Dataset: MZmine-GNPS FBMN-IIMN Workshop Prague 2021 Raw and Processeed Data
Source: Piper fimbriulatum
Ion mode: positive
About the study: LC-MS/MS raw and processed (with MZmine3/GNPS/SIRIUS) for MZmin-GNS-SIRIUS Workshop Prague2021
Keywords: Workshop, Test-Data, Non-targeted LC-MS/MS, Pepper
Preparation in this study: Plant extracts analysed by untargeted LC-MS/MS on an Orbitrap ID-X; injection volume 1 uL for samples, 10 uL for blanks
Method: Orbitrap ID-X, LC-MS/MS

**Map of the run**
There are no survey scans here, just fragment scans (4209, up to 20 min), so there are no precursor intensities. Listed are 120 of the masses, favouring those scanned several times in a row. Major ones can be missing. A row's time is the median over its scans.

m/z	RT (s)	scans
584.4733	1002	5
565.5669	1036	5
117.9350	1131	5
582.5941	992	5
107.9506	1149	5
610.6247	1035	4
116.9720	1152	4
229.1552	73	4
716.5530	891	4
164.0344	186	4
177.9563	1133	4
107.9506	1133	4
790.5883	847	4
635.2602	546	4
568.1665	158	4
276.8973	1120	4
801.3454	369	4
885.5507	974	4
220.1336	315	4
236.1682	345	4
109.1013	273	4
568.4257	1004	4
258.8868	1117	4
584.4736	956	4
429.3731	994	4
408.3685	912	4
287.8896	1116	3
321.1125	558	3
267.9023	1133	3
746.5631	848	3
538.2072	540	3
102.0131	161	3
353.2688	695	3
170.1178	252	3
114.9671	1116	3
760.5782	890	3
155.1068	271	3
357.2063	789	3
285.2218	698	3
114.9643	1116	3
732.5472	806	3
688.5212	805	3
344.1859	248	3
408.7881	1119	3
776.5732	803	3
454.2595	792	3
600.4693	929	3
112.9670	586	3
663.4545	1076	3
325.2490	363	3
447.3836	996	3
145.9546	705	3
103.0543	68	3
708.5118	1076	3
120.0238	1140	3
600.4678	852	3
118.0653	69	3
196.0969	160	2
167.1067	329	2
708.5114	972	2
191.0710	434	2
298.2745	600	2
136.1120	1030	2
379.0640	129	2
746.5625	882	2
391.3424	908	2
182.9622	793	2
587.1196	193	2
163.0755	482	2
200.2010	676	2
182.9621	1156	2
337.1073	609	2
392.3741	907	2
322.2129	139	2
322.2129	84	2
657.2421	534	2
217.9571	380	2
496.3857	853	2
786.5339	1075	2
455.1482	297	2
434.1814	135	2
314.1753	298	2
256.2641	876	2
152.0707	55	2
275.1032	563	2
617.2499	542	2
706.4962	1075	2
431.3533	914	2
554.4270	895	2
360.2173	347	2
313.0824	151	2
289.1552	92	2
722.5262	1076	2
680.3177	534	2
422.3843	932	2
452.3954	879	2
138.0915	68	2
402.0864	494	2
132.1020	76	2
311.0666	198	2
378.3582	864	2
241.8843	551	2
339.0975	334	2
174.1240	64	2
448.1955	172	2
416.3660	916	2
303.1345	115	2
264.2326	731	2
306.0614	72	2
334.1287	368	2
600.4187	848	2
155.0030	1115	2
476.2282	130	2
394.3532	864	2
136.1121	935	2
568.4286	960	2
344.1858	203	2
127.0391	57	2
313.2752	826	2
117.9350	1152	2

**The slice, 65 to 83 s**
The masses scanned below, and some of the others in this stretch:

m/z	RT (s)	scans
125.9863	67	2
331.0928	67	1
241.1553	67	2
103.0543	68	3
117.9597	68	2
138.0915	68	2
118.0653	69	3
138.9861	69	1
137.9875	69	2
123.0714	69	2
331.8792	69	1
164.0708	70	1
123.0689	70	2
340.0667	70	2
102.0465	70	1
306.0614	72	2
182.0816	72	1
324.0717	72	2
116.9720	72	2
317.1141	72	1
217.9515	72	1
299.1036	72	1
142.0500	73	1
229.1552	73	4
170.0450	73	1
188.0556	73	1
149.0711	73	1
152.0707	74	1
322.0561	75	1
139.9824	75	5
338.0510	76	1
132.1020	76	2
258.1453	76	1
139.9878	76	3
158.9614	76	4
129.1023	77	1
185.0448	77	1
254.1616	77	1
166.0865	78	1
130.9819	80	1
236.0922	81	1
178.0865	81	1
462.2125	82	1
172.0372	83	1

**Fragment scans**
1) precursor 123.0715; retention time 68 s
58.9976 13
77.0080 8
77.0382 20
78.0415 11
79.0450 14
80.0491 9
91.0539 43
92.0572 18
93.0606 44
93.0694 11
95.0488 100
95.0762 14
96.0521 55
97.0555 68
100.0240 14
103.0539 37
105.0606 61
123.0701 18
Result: Ion formula probably C8H9O+. The selected precursor is its M+2 isotope peak.

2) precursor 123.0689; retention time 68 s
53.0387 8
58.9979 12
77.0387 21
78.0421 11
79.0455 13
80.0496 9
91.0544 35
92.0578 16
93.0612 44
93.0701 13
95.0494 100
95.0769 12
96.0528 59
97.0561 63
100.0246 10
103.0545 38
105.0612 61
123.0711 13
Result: By mass alone: 95.0494 C6H7O+, 93.0701 C7H9+, 91.0544 C7H7+, 80.0496 C5H6N+, 77.0387 C6H5+, 53.0387 C4H5+. Commonly read as 91.0544 (benzyl or tropylium), though other structures fit.

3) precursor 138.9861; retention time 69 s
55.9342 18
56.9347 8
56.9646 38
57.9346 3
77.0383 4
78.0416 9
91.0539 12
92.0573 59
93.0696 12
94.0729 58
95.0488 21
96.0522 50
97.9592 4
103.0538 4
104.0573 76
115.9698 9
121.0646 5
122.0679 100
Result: Likely inorganic or metal-containing ion. A better scan would help confirm this.

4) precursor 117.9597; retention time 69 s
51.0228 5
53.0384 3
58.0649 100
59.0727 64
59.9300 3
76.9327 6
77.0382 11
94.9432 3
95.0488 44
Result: Unknown.

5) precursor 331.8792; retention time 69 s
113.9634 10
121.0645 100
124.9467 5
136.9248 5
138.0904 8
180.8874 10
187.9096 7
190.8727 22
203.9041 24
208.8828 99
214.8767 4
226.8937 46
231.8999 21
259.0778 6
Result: Likely inorganic or metal-containing ion.

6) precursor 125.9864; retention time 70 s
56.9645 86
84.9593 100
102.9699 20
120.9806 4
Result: Likely calcium adduct ion: CaC3H4NO2+.

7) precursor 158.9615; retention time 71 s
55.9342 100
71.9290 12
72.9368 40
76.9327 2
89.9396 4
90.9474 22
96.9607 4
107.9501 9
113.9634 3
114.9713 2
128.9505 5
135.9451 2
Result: Likely salt cluster ion.

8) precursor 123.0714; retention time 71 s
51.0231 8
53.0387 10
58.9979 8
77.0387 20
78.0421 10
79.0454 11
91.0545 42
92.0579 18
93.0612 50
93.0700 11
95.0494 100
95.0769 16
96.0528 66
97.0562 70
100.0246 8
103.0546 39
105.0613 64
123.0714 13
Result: Precursor loses H2O to 105.0613, CO to 95.0769, CH2O to 93.0612.

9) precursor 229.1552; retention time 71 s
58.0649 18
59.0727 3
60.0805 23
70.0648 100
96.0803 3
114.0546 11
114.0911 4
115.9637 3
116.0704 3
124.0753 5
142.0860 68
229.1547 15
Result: Tentatively Tmap, CC(C(=O)N1CCCC1C(=O)[O-])[N+](C)(C)C (C11H21N2O3, [M]+). Class: Carboxylic acids and derivatives.
Peak formulas, by exact mass: m/z 229.1547 precursor | m/z 142.0860 C7H12NO2+ | m/z 124.0753 C7H10NO+ | m/z 114.0546 C5H8NO2+ | m/z 70.0648 C4H8N+ | m/z 60.0805 C3H10N+ | m/z 58.0649 C3H8N+
Possible structures for C11H20N2O3 [M]+ (probability): 0.69 Tmap, CC(C(=O)N1CCCC1C(=O)[O-])[N+](C)(C)C | 0.31 not listed

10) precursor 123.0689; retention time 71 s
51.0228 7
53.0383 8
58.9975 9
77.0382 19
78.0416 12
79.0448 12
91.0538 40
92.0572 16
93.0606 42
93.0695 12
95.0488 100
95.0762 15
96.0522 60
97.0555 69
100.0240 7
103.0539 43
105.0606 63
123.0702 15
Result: By mass alone: 95.0488 C6H7O+, 93.0695 C7H9+, 91.0538 C7H7+, 77.0382 C6H5+, 53.0383 C4H5+, 51.0228 C4H3+. Commonly read as 91.0538 (benzyl or tropylium), though other structures fit.

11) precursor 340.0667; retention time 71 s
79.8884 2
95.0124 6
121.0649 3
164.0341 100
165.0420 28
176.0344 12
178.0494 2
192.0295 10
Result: Ion formula probably C14H14NO9+.
Peak formulas, by exact mass: m/z 192.0295 C9H6NO4+ | m/z 176.0344 C9H6NO3+ | m/z 165.0420 C8H7NO3+• | m/z 164.0341 C8H6NO3+ | m/z 95.0124 C5H3O2+

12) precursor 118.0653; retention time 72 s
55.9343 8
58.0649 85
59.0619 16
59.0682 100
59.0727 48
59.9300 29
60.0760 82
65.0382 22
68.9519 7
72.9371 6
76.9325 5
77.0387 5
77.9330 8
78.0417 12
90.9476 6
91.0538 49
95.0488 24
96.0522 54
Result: Ion formula probably C8H8N+. Much of the strong signal is not assigned to this ion.

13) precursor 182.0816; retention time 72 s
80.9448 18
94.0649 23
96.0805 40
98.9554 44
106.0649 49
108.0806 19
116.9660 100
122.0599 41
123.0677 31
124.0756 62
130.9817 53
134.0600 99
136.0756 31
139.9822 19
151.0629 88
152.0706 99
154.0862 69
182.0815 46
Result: Ion formula probably C9H12NO3+.
Peak formulas, by exact mass: m/z 182.0815 precursor | m/z 154.0862 C8H12NO2+ | m/z 152.0706 C8H10NO2+ | m/z 151.0629 C8H9NO2+• | m/z 136.0756 C8H10NO+ | m/z 134.0600 C8H8NO+ | m/z 124.0756 C7H10NO+ | m/z 123.0677 C7H9NO+• | m/z 122.0599 C7H8NO+ | m/z 108.0806 C7H10N+ | m/z 106.0649 C7H8N+ | m/z 96.0805 C6H10N+ | m/z 94.0649 C6H8N+

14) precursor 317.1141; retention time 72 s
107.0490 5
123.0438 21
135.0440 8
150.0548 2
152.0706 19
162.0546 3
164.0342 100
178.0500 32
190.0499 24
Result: Ion formula probably C16H17N2O5+.
Peak formulas, by exact mass: m/z 190.0499 C10H8NO3+ | m/z 178.0500 C9H8NO3+ | m/z 164.0342 C8H6NO3+ | m/z 152.0706 C8H10NO2+ | m/z 135.0440 C8H7O2+ | m/z 123.0438 C7H7O2+ | m/z 107.0490 C7H7O+

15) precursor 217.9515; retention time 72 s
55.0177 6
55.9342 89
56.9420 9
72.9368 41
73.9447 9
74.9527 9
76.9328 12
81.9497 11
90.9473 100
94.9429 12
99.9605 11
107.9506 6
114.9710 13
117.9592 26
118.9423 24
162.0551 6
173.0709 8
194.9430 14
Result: Likely inorganic or metal-containing ion.

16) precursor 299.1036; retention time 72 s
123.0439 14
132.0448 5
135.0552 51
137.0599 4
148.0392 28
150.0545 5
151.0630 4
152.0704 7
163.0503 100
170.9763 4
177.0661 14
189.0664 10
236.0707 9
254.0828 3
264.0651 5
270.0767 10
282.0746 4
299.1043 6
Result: Ion formula probably C16H15N2O4+.
Peak formulas, by exact mass: m/z 299.1043 precursor | m/z 282.0746 C16H12NO4+ | m/z 264.0651 C16H10NO3+ | m/z 236.0707 C15H10NO2+ | m/z 189.0664 C10H9N2O2+ | m/z 177.0661 C9H9N2O2+ | m/z 163.0503 C8H7N2O2+ | m/z 152.0704 C8H10NO2+ | m/z 150.0545 C8H8NO2+ | m/z 148.0392 C8H6NO2+ | m/z 135.0552 C7H7N2O+ | m/z 132.0448 C8H6NO+ | m/z 123.0439 C7H7O2+

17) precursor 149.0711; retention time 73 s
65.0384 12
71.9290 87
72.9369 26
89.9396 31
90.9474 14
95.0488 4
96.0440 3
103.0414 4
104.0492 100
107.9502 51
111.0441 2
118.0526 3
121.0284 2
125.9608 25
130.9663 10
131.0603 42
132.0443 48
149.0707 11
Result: Composition C8H9N2O+; not identified further. Much of the strong signal is not assigned to this ion.

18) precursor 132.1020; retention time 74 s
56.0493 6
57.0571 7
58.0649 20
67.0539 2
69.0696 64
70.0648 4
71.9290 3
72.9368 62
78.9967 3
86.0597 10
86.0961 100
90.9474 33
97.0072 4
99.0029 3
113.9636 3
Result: [M+H]+ of C6H13NO2; a weak lead is Isoleucine, CCC(C)C(N)C(=O)O or something close to it. Class: Carboxylic acids and derivatives.
Peak formulas, by exact mass: m/z 86.0961 C5H12N+ | m/z 86.0597 C4H8NO+ | m/z 69.0696 C5H9+ | m/z 58.0649 C3H8N+ | m/z 56.0493 C3H6N+

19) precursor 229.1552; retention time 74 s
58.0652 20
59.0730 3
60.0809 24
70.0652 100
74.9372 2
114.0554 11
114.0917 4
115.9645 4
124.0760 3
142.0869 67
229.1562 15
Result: Tentatively Tmap, CC(C(=O)N1CCCC1C(=O)[O-])[N+](C)(C)C (C11H21N2O3, [M]+). Class: Carboxylic acids and derivatives.
Peak formulas, by exact mass: m/z 229.1562 precursor | m/z 142.0869 C7H12NO2+ | m/z 114.0917 C6H12NO+ | m/z 114.0554 C5H8NO2+ | m/z 70.0652 C4H8N+ | m/z 60.0809 C3H10N+ | m/z 58.0652 C3H8N+
Possible structures for C11H20N2O3 [M]+ (probability): 0.69 Tmap, CC(C(=O)N1CCCC1C(=O)[O-])[N+](C)(C)C | 0.31 not listed

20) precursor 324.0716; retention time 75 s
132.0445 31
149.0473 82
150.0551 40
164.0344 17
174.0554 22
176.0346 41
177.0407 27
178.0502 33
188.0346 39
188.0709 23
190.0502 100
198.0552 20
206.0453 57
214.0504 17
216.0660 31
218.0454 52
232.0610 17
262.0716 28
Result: C14H14NO8+; most likely C14H13NO8 as [M+H]+. No structure assigned.
Peak formulas, by exact mass: m/z 206.0453 C10H8NO4+ | m/z 198.0552 C12H8NO2+ | m/z 190.0502 C10H8NO3+ | m/z 188.0709 C11H10NO2+ | m/z 188.0346 C10H6NO3+ | m/z 178.0502 C9H8NO3+ | m/z 177.0407 C9H7NO3+• | m/z 176.0346 C9H6NO3+ | m/z 174.0554 C10H8NO2+ | m/z 164.0344 C8H6NO3+ | m/z 150.0551 C8H8NO2+ | m/z 149.0473 C8H7NO2+• | m/z 132.0445 C8H6NO+

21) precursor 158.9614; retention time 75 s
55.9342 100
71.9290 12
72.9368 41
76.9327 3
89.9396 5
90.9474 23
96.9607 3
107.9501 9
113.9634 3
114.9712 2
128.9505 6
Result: Likely salt cluster ion.

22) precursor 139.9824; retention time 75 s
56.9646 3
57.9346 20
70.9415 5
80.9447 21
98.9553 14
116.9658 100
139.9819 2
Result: Likely inorganic or metal-containing ion.

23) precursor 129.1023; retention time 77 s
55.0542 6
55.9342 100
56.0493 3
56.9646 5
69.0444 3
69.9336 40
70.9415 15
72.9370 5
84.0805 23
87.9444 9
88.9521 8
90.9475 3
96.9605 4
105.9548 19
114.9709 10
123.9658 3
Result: C6H13N2O+; most likely C6H12N2O as [M+H]+. No structure assigned. Much of the strong signal is not assigned to this ion.

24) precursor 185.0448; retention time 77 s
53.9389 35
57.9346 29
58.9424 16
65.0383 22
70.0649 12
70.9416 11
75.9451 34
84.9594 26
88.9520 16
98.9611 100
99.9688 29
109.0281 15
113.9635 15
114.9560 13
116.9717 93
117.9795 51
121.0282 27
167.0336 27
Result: Precursor loses H2O to 167.0336, CH2O2 + H2O to 121.0282. By mass alone: 109.0281 C6H5O2+, 65.0383 C5H5+.

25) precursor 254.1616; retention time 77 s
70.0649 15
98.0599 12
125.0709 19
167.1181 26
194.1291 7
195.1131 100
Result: [M+H]+ of C11H19N5O2; a weak lead is Verpacamide A, NC(N)=NCCCC1NC(=O)C2CCCN2C1=O or something close to it. Class: Carboxylic acids and derivatives.
Peak formulas, by exact mass: m/z 195.1131 C10H15N2O2+ | m/z 194.1291 C10H16N3O+ | m/z 167.1181 C9H15N2O+ | m/z 125.0709 C6H9N2O+ | m/z 98.0599 C5H8NO+ | m/z 70.0649 C4H8N+

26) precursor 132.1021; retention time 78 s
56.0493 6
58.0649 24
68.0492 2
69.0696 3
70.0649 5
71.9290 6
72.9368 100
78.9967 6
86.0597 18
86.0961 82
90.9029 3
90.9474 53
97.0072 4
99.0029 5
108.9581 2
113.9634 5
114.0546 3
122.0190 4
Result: C6H14NO2+; most likely C6H13NO2 as [M+H]+. No structure assigned. Much of the strong signal is not assigned to this ion.

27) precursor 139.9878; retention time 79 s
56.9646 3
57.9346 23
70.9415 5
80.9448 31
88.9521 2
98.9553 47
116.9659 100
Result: Likely inorganic or metal-containing ion.

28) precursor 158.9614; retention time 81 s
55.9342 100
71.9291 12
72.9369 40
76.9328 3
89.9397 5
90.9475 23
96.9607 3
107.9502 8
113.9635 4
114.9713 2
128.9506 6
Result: Likely salt cluster ion.

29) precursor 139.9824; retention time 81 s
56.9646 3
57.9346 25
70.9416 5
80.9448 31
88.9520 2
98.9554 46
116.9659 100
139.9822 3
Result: Likely inorganic or metal-containing ion.

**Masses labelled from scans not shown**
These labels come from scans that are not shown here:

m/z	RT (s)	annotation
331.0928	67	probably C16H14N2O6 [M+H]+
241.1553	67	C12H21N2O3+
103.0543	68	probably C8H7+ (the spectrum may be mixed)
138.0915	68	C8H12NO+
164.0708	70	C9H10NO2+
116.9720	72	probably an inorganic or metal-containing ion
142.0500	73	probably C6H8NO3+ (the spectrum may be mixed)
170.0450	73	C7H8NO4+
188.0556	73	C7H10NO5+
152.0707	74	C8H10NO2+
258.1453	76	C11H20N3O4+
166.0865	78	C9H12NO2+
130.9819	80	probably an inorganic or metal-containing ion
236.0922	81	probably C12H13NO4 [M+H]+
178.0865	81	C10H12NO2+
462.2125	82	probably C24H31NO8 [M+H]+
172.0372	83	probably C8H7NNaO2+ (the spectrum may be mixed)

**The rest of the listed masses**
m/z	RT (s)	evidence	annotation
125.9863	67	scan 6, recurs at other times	probably a calcium adduct ion (perhaps background, or a peak's tail)
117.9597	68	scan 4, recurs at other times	no label (perhaps background, or a peak's tail)
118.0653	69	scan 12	tentatively C8H8N+ (the spectrum may be mixed)
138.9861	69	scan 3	probably an inorganic or metal-containing ion
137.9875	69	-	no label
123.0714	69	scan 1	perhaps an isotope peak of C8H9O+
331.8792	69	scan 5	probably an inorganic or metal-containing ion
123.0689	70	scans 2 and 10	no label
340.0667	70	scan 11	tentatively C14H14NO9+
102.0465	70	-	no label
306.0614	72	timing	probably [M+H-H2O]+ of the molecule that gives 324.0717 (C14H13NO8)
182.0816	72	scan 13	tentatively C9H12NO3+
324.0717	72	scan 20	probably C14H13NO8 [M+H]+
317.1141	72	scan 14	tentatively C16H17N2O5+
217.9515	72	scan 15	probably an inorganic or metal-containing ion
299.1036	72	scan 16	tentatively C16H15N2O4+
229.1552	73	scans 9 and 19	tentatively Tmap, C11H21N2O3 [M]+
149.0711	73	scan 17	probably C8H9N2O+ (the spectrum may be mixed)
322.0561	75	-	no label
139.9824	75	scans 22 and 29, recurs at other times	probably an inorganic or metal-containing ion (perhaps background, or a peak's tail)
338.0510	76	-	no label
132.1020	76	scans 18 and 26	tentatively Isoleucine or an isomer, C6H13NO2 [M+H]+
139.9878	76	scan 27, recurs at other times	probably an inorganic or metal-containing ion (perhaps background, or a peak's tail)
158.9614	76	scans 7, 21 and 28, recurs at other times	probably a salt cluster ion (perhaps background, or a peak's tail)
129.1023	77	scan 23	probably C6H12N2O [M+H]+ (the spectrum may be mixed)
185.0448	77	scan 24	no label
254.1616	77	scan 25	tentatively Verpacamide A or an isomer, C11H19N5O2 [M+H]+

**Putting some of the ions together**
- At 72 s, 2 masses probably come from one molecule, C14H13NO8: 324.0717 [M+H]+ and 306.0614 [M+H-H2O]+.